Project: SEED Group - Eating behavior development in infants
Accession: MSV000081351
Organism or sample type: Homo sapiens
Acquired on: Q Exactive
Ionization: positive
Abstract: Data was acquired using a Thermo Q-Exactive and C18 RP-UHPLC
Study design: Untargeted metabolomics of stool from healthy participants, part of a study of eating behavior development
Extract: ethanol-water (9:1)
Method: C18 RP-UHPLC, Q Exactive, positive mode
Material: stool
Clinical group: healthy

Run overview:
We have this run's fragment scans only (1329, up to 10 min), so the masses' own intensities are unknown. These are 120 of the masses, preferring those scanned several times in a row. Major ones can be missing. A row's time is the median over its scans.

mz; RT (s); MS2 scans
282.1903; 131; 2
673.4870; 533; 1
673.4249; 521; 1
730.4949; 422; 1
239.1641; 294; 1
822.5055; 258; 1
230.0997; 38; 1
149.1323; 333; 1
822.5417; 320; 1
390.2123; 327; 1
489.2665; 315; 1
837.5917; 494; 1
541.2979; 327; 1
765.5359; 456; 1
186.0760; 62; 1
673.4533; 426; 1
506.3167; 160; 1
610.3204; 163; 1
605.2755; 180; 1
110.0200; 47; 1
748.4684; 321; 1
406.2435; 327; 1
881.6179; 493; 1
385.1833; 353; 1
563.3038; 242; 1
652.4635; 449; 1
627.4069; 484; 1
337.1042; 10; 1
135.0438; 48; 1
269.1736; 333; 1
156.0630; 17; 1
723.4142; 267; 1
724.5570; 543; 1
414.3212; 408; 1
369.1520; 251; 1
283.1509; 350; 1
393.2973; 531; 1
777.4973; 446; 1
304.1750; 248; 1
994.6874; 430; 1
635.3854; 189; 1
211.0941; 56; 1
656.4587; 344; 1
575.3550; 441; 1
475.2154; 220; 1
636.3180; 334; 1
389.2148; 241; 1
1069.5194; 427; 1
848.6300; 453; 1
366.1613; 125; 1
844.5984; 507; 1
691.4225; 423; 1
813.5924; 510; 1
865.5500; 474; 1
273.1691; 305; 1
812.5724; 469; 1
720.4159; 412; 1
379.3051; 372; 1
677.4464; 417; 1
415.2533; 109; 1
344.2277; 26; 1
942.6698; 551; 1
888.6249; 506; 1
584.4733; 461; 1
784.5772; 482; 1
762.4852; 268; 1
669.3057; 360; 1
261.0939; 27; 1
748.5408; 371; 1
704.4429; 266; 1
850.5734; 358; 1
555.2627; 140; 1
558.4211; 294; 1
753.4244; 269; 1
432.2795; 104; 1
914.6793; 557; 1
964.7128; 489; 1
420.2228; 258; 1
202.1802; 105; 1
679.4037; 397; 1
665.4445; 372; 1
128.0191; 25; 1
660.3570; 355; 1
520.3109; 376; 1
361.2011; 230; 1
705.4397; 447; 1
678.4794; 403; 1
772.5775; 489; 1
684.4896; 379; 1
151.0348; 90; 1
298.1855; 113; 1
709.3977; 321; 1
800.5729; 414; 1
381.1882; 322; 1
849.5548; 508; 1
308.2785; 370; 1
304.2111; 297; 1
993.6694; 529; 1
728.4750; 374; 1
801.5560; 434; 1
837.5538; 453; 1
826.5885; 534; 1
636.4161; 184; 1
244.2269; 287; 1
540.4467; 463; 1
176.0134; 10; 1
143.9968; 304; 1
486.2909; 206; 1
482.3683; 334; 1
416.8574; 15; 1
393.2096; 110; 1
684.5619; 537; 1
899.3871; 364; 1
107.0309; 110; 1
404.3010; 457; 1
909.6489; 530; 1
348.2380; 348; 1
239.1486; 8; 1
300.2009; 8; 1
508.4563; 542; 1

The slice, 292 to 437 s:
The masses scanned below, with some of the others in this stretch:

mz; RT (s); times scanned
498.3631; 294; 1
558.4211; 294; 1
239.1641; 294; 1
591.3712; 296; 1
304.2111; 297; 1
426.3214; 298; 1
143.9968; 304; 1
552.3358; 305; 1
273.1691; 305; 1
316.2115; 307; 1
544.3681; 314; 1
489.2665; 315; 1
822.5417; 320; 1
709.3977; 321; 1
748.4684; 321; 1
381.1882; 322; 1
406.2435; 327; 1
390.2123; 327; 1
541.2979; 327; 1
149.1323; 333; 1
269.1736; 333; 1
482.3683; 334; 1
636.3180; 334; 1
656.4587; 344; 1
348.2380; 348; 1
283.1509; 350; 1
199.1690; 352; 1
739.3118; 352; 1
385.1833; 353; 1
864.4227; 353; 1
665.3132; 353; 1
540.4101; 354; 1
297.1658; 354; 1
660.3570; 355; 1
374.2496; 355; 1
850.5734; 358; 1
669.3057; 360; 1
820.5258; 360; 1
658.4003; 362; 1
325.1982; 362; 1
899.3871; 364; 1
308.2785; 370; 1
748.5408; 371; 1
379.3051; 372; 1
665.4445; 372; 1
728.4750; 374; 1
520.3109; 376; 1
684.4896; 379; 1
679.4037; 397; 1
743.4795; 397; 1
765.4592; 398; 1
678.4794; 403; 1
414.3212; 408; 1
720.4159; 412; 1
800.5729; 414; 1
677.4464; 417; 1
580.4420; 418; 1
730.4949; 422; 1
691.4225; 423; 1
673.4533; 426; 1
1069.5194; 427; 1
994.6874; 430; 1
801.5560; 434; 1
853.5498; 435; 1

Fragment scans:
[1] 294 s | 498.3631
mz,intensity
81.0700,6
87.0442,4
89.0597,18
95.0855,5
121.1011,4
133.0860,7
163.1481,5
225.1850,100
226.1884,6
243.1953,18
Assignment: C24H52NO9+; most likely C24H48O9 as [M+NH4]+. No structure assigned.
Peak formulas, by exact mass: 81.0700 C6H9+; 87.0442 C4H7O2+; 89.0597 C4H9O2+; 95.0855 C7H11+; 121.1011 C9H13+; 163.1481 C12H19+; 225.1850 C14H25O2+; 243.1953 C14H27O3+

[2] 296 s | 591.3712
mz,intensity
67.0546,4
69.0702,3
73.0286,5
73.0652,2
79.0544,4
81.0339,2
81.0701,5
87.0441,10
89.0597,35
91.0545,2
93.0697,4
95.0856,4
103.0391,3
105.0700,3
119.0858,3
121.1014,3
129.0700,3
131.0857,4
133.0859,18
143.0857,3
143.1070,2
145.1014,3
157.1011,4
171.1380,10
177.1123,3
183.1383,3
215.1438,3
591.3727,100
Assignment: C28H56NaO11+; most likely C28H56O11 as [M+Na]+. No structure assigned. Likely class: Fatty Acyls. Another ion of the same compound would help confirm this.
Peak formulas, by exact mass: 67.0546 C5H7+; 69.0702 C5H9+; 73.0286 C3H5O2+; 73.0652 C4H9O+; 79.0544 C6H7+; 81.0339 C5H5O+; 81.0701 C6H9+; 87.0441 C4H7O2+; 89.0597 C4H9O2+; 91.0545 C7H7+; 93.0697 C7H9+; 95.0856 C7H11+; 103.0391 C4H7O3+; 105.0700 C8H9+; 119.0858 C9H11+; 121.1014 C9H13+; 129.0700 C10H9+; 131.0857 C10H11+; 143.0857 C11H11+; 143.1070 C8H15O2+; 145.1014 C11H13+; 157.1011 C12H13+; 171.1380 C10H19O2+; 177.1123 C8H17O4+; 183.1383 C11H19O2+; 215.1438 C15H19O+; 591.3727 C28H56NaO11+ (precursor)

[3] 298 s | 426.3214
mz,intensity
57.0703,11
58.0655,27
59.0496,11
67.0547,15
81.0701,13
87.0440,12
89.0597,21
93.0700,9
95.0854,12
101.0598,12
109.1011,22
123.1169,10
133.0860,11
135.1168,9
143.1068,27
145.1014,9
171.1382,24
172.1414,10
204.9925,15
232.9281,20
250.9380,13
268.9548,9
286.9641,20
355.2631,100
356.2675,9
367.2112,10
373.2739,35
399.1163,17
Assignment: The ion is C24H44NO5+. Likely class: Steroids and steroid derivatives.
Peak formulas, by exact mass: 57.0703 C4H9+; 59.0496 C3H7O+; 67.0547 C5H7+; 81.0701 C6H9+; 87.0440 C4H7O2+; 93.0700 C7H9+; 95.0854 C7H11+; 101.0598 C5H9O2+; 109.1011 C8H13+; 123.1169 C9H15+; 135.1168 C10H15+; 143.1068 C8H15O2+; 145.1014 C11H13+; 171.1382 C10H19O2+; 355.2631 C24H35O2+; 373.2739 C24H37O3+ loss of 2 H2O + NH3

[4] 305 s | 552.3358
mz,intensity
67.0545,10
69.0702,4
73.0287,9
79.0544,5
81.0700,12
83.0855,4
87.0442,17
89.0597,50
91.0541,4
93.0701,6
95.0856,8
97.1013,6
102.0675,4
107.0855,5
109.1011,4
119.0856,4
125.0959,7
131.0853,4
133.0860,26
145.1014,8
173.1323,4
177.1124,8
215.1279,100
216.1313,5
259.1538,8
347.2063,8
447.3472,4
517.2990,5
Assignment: C26H50NO11+; most likely C26H46O11 as [M+NH4]+. No structure assigned.
Chance of each structure for C26H46O11 [M+NH4]+: O=C(O)CCCCCCCC(=O)OCCOCCOCCOCCOC(=O)CCCCCCCC(=O)O (in silico) 13%; none of these 87%
Peak formulas, by exact mass: 67.0545 C5H7+; 69.0702 C5H9+; 73.0287 C3H5O2+; 79.0544 C6H7+; 81.0700 C6H9+; 83.0855 C6H11+; 87.0442 C4H7O2+; 89.0597 C4H9O2+; 91.0541 C7H7+; 93.0701 C7H9+; 95.0856 C7H11+; 97.1013 C7H13+; 107.0855 C8H11+; 109.1011 C8H13+; 119.0856 C9H11+; 125.0959 C8H13O+; 131.0853 C10H11+; 145.1014 C11H13+; 173.1323 C13H17+; 177.1124 C8H17O4+; 215.1279 C11H19O4+; 259.1538 C13H23O5+; 347.2063 C17H31O7+; 517.2990 C26H45O10+ loss of H2O + NH3

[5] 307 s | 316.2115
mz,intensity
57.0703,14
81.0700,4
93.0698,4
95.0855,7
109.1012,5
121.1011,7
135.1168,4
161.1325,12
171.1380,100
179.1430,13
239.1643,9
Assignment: The ion is C16H30NO5+. Likely class: Fatty Acyls. This scan alone may not settle the call.
Peak formulas, by exact mass: 57.0703 C4H9+; 81.0700 C6H9+; 93.0698 C7H9+; 95.0855 C7H11+; 109.1012 C8H13+; 121.1011 C9H13+; 135.1168 C10H15+; 161.1325 C12H17+; 171.1380 C10H19O2+; 179.1430 C12H19O+; 239.1643 C14H23O3+ loss of C2H7NO2

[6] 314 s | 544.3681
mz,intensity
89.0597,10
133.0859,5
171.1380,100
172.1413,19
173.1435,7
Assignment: C25H54NO11+; most likely C25H50O11 as [M+NH4]+. No structure assigned. Likely class: Glycerolipids.
Chance of each structure for C25H50O11 [M+NH4]+: CCCCCCCC(=O)OCCOCCOCCOCC(O)COCCOCCOCCOCCO (in silico) 14%; CCCCCCCC(=O)OCCOCC(O)COCCOCCOCCOCCOCCOCCO (in silico) 4%; CCCCCCCC(=O)OCCOCCOCCOCCOCC(O)COCCOCCOCCO (in silico) 3%; none of these 79%
Peak formulas, by exact mass: 89.0597 C4H9O2+; 171.1380 C10H19O2+

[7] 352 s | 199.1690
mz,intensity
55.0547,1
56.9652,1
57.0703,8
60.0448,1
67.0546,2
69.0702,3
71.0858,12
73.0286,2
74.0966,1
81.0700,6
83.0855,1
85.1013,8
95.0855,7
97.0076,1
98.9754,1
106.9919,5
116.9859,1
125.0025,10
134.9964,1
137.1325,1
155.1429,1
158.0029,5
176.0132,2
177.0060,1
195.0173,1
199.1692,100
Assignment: Ion formula probably C12H23O2+.
Peak formulas, by exact mass: 55.0547 C4H7+; 57.0703 C4H9+; 67.0546 C5H7+; 69.0702 C5H9+; 71.0858 C5H11+; 73.0286 C3H5O2+; 81.0700 C6H9+; 83.0855 C6H11+; 85.1013 C6H13+; 95.0855 C7H11+; 137.1325 C10H17+ loss of C2H6O2; 155.1429 C10H19O+ loss of C2H4O; 199.1692 C12H23O2+ (precursor)

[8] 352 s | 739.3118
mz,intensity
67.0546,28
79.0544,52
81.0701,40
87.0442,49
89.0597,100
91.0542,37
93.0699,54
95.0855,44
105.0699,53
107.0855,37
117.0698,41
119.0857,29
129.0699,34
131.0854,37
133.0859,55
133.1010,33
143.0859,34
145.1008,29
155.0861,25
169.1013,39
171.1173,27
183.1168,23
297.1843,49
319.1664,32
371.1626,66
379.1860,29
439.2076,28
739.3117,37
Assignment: Low-mass fragments fit 171.1173 C13H15+, 169.1013 C13H13+, 155.0861 C12H11+, 145.1008 C11H13+, 143.0859 C11H11+, 131.0854 C10H11+, 129.0699 C10H9+, 119.0857 C9H11+, 117.0698 C9H9+, 107.0855 C8H11+, 105.0699 C8H9+, 95.0855 C7H11+, 93.0699 C7H9+, 91.0542 C7H7+, 89.0597 C4H9O2+, 87.0442 C4H7O2+, 81.0701 C6H9+, 79.0544 C6H7+, 67.0546 C5H7+. Tentative formulas, best first: C43H47O11+ 0.47; C31H51N2O18+ 0.44.

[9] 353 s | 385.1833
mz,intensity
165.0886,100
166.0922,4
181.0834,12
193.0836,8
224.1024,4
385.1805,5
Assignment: Tentative formulas, best first: C17H30NaO8+ 0.22.

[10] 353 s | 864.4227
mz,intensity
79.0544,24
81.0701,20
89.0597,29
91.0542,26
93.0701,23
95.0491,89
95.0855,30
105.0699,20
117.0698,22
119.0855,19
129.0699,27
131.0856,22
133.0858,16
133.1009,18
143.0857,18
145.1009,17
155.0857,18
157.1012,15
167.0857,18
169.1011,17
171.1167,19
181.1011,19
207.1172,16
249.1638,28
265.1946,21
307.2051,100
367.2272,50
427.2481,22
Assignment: Low-mass fragments fit 171.1167 C13H15+, 169.1011 C13H13+, 157.1012 C12H13+, 155.0857 C12H11+, 145.1009 C11H13+, 143.0857 C11H11+, 131.0856 C10H11+, 129.0699 C10H9+, 119.0855 C9H11+, 117.0698 C9H9+, 105.0699 C8H9+, 95.0855 C7H11+, 95.0491 C6H7O+, 93.0701 C7H9+, 91.0542 C7H7+, 89.0597 C4H9O2+, 81.0701 C6H9+, 79.0544 C6H7+.

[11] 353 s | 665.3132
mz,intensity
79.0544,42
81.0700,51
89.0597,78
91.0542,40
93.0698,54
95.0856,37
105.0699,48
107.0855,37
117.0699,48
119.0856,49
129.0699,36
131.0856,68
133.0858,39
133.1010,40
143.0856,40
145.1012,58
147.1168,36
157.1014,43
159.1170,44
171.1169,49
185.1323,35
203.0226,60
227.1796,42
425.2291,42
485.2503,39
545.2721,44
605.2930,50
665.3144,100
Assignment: C32H50NaO13+; most likely C32H50O13 as [M+Na]+. No structure assigned. Another ion of the same compound would help confirm this.
Peak formulas, by exact mass: 79.0544 C6H7+; 81.0700 C6H9+; 89.0597 C4H9O2+; 91.0542 C7H7+; 93.0698 C7H9+; 95.0856 C7H11+; 105.0699 C8H9+; 107.0855 C8H11+; 117.0699 C9H9+; 119.0856 C9H11+; 129.0699 C10H9+; 131.0856 C10H11+; 143.0856 C11H11+; 145.1012 C11H13+; 147.1168 C11H15+; 157.1014 C12H13+; 159.1170 C12H15+; 171.1169 C13H15+; 185.1323 C14H17+; 227.1796 C17H23+; 425.2291 C24H34NaO5+; 485.2503 C26H38NaO7+; 605.2930 C30H46NaO11+ loss of C2H4O2; 665.3144 C32H50NaO13+ (precursor)

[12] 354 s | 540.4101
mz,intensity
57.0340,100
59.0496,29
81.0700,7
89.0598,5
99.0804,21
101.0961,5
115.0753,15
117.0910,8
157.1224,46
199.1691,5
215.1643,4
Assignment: C27H58NO9+; most likely C27H54O9 as [M+NH4]+. No structure assigned.
Chance of each structure for C27H54O9 [M+NH4]+: C=CCOCC(C)OCC(C)OCC(C)OCC(C)OCC(C)OCC(C)OCC(C)OCC(C)O (in silico) 19%; C=CCOC(C)COC(C)COC(C)COC(C)COC(C)COC(C)COC(C)COC(C)CO (in silico) 3%; none of these 78%
Peak formulas, by exact mass: 57.0340 C3H5O+; 59.0496 C3H7O+; 81.0700 C6H9+; 89.0598 C4H9O2+; 99.0804 C6H11O+; 101.0961 C6H13O+; 115.0753 C6H11O2+; 117.0910 C6H13O2+; 157.1224 C9H17O2+; 199.1691 C12H23O2+; 215.1643 C12H23O3+

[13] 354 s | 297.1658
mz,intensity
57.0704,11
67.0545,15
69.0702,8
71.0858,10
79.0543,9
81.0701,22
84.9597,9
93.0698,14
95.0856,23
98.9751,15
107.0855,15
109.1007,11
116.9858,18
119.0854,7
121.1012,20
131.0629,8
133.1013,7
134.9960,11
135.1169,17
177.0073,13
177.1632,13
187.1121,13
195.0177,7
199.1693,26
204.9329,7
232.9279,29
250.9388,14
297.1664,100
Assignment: Reads as inorganic or metal-containing ion. This scan alone may not settle the call.

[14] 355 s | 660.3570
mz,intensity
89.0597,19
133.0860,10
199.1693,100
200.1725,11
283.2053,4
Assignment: Appears at about the same time as scan 11, and the two masses fit one molecule, C32H50O13, as [M+Na]+ there and [M+NH4]+ here. So this ion is probably C32H54NO13+.
Peak formulas, by exact mass: 89.0597 C4H9O2+; 199.1693 C12H23O2+; 283.2053 C20H27O+

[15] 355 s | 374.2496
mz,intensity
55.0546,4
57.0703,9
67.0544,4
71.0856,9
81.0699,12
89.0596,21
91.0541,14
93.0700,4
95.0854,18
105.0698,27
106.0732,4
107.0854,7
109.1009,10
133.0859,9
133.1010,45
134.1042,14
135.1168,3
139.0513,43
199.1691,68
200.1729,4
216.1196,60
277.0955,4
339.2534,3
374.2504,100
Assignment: Low-mass fragments fit 109.1009 C8H13+, 107.0854 C8H11+, 105.0698 C8H9+, 95.0854 C7H11+, 93.0700 C7H9+, 91.0541 C7H7+, 89.0596 C4H9O2+, 81.0699 C6H9+, 71.0856 C5H11+, 67.0544 C5H7+, 57.0703 C4H9+, 55.0546 C4H7+.

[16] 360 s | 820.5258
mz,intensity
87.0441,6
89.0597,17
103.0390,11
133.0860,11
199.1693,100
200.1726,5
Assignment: Low-mass fragments fit 103.0390 C4H7O3+, 89.0597 C4H9O2+, 87.0441 C4H7O2+.

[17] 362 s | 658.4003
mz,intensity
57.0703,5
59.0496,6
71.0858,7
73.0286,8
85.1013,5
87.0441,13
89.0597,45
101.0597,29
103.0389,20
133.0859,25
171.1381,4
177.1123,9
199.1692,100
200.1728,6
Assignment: C30H60NO14+; most likely C30H56O14 as [M+NH4]+. No structure assigned. Likely class: Carboxylic acids and derivatives.
Peak formulas, by exact mass: 57.0703 C4H9+; 59.0496 C3H7O+; 71.0858 C5H11+; 73.0286 C3H5O2+; 85.1013 C6H13+; 87.0441 C4H7O2+; 89.0597 C4H9O2+; 101.0597 C5H9O2+; 103.0389 C4H7O3+; 171.1381 C10H19O2+; 177.1123 C8H17O4+; 199.1692 C12H23O2+

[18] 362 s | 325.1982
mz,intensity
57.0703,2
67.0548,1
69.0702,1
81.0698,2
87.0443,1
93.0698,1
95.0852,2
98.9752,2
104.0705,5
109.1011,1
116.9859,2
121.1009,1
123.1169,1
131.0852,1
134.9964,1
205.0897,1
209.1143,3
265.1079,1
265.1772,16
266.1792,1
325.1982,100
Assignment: C16H30NaO5+; most likely C16H30O5 as [M+Na]+. No structure assigned. Another ion of the same compound would help confirm this.
Peak formulas, by exact mass: 57.0703 C4H9+; 67.0548 C5H7+; 69.0702 C5H9+; 81.0698 C6H9+; 87.0443 C4H7O2+; 93.0698 C7H9+; 95.0852 C7H11+; 109.1011 C8H13+; 121.1009 C9H13+; 123.1169 C9H15+; 131.0852 C10H11+; 209.1143 C10H18NaO3+; 265.1772 C14H26NaO3+ loss of C2H4O2; 325.1982 C16H30NaO5+ (precursor)

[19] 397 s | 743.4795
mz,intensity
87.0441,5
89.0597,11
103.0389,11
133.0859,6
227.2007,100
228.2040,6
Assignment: The ion is C36H71O15+. Likely class: Carboxylic acids and derivatives.
Peak formulas, by exact mass: 87.0441 C4H7O2+; 89.0597 C4H9O2+; 103.0389 C4H7O3+; 227.2007 C14H27O2+

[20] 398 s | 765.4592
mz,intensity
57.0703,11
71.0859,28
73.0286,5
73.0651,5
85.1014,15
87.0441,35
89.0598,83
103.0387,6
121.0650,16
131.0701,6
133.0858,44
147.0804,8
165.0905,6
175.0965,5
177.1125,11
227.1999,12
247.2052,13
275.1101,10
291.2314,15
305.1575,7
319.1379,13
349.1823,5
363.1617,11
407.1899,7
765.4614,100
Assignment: [M+Na]+ of C36H70O15; a weak lead is CCCCCCCCCCCC(=O)OCCOCCOCCOCCOCCOCCOCCOCCOCCOCCOCCOCC(=O)O or something close to it.
Peak formulas, by exact mass: 57.0703 C4H9+; 71.0859 C5H11+; 73.0286 C3H5O2+; 73.0651 C4H9O+; 85.1014 C6H13+; 87.0441 C4H7O2+; 89.0598 C4H9O2+; 103.0387 C4H7O3+; 121.0650 C8H9O+; 131.0701 C6H11O3+; 147.0804 C10H11O+; 165.0905 C10H13O2+; 175.0965 C8H15O4+; 177.1125 C8H17O4+; 227.1999 C14H27O2+; 247.2052 C17H27O+; 275.1101 C10H20NaO7+; 291.2314 C19H31O2+; 305.1575 C12H26NaO7+; 349.1823 C14H30NaO8+; 363.1617 C14H28NaO9+; 765.4614 C36H70NaO15+ (precursor)

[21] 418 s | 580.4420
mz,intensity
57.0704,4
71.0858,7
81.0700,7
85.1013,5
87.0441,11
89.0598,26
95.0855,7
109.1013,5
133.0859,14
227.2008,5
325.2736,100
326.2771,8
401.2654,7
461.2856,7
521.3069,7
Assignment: Low-mass fragments fit 95.0855 C7H11+, 89.0598 C4H9O2+, 87.0441 C4H7O2+, 85.1013 C6H13+, 81.0700 C6H9+, 71.0858 C5H11+.

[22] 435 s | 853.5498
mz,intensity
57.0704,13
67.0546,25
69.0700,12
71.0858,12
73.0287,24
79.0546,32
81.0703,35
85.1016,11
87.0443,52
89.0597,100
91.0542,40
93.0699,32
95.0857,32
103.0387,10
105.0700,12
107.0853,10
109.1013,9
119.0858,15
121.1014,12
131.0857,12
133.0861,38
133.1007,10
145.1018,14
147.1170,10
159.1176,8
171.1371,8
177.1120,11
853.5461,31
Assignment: Low-mass fragments fit 159.1176 C12H15+, 147.1170 C11H15+, 145.1018 C11H13+, 131.0857 C10H11+, 121.1014 C9H13+, 119.0858 C9H11+, 109.1013 C8H13+, 107.0853 C8H11+, 105.0700 C8H9+, 103.0387 C4H7O3+, 95.0857 C7H11+, 93.0699 C7H9+, 91.0542 C7H7+, 89.0597 C4H9O2+, 87.0443 C4H7O2+, 85.1016 C6H13+, 81.0703 C6H9+, 79.0546 C6H7+, 73.0287 C3H5O2+, 71.0858 C5H11+, 69.0700 C5H9+, 67.0546 C5H7+, 57.0704 C4H9+.

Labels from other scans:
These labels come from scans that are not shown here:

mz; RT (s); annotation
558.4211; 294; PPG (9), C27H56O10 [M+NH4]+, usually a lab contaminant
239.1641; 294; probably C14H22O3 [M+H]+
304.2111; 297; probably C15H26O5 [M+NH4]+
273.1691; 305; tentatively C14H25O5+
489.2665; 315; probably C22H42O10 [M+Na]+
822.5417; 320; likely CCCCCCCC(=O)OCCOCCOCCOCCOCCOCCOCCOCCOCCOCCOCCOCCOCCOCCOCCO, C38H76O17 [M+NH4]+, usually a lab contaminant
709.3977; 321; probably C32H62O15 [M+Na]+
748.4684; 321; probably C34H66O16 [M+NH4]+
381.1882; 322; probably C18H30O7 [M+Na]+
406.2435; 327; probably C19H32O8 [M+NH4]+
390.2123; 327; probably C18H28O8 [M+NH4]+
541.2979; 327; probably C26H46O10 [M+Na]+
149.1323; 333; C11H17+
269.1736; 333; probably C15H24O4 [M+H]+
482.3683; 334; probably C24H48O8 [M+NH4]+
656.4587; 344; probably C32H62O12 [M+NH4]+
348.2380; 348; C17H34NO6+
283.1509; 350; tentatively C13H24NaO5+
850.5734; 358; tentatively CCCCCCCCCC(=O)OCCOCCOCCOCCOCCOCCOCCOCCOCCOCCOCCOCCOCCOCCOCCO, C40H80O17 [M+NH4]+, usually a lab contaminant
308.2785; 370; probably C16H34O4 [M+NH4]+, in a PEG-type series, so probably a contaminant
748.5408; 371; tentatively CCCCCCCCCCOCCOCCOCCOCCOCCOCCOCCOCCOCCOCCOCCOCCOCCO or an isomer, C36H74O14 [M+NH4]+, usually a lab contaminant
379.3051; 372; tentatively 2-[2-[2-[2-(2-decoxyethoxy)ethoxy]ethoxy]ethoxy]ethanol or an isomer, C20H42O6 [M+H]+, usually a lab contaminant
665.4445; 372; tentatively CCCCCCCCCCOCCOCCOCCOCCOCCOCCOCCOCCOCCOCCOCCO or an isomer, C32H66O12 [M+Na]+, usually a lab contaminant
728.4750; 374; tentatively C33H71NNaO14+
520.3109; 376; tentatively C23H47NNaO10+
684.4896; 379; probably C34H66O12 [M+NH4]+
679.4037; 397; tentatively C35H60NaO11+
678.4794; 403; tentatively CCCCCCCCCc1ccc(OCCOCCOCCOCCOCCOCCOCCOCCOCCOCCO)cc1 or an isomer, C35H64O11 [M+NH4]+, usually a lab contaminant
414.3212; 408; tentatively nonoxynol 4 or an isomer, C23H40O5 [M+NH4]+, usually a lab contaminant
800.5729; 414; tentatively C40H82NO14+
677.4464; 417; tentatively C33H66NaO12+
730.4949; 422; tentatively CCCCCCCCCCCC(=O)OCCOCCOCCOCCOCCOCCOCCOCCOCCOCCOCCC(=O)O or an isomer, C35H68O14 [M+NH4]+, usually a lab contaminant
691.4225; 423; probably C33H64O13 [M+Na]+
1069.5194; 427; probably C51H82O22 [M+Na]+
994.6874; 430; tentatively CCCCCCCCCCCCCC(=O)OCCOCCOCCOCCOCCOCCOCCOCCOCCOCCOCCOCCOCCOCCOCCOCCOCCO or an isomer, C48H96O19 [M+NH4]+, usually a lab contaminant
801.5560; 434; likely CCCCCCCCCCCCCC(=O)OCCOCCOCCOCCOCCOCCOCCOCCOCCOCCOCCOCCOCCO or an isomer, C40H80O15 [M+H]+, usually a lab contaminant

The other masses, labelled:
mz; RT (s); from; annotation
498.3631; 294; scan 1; probably C24H48O9 [M+NH4]+, in a PEG-type series, so probably a contaminant
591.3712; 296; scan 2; probably C28H56O11 [M+Na]+
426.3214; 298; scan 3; C24H44NO5+
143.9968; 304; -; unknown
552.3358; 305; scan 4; probably C26H46O11 [M+NH4]+
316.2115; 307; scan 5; probably C16H30NO5+
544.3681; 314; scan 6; probably C25H50O11 [M+NH4]+
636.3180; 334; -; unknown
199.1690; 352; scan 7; tentatively C12H23O2+
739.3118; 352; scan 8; unknown
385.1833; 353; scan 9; unknown
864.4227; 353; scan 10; unknown
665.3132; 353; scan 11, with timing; probably [M+Na]+ of the molecule that gives 660.3570 (C32H50O13)
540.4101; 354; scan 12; probably C27H54O9 [M+NH4]+
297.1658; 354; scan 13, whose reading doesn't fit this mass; unknown
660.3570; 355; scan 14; probably C32H50O13 [M+NH4]+
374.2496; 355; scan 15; unknown
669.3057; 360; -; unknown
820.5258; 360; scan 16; unknown
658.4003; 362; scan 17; probably C30H56O14 [M+NH4]+
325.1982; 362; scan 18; probably C16H30O5 [M+Na]+
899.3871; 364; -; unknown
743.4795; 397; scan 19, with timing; probably [M+H]+ of the molecule that gives 765.4592 (C36H70O15), usually a lab contaminant
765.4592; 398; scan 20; tentatively CCCCCCCCCCCC(=O)OCCOCCOCCOCCOCCOCCOCCOCCOCCOCCOCCOCC(=O)O or an isomer, C36H70O15 [M+Na]+, usually a lab contaminant
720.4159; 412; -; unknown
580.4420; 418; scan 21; unknown
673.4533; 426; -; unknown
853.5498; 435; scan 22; unknown

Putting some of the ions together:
- At 355 s, 2 masses probably come from one molecule, C32H50O13: 660.3570 [M+NH4]+ and 665.3132 [M+Na]+.
- At 398 s, 2 masses probably come from one molecule, tentatively CCCCCCCCCCCC(=O)OCCOCCOCCOCCOCCOCCOCCOCCOCCOCCOCCOCC(=O)O or an isomer (C36H70O15), usually a lab contaminant: 765.4592 [M+Na]+ and 743.4795 [M+H]+.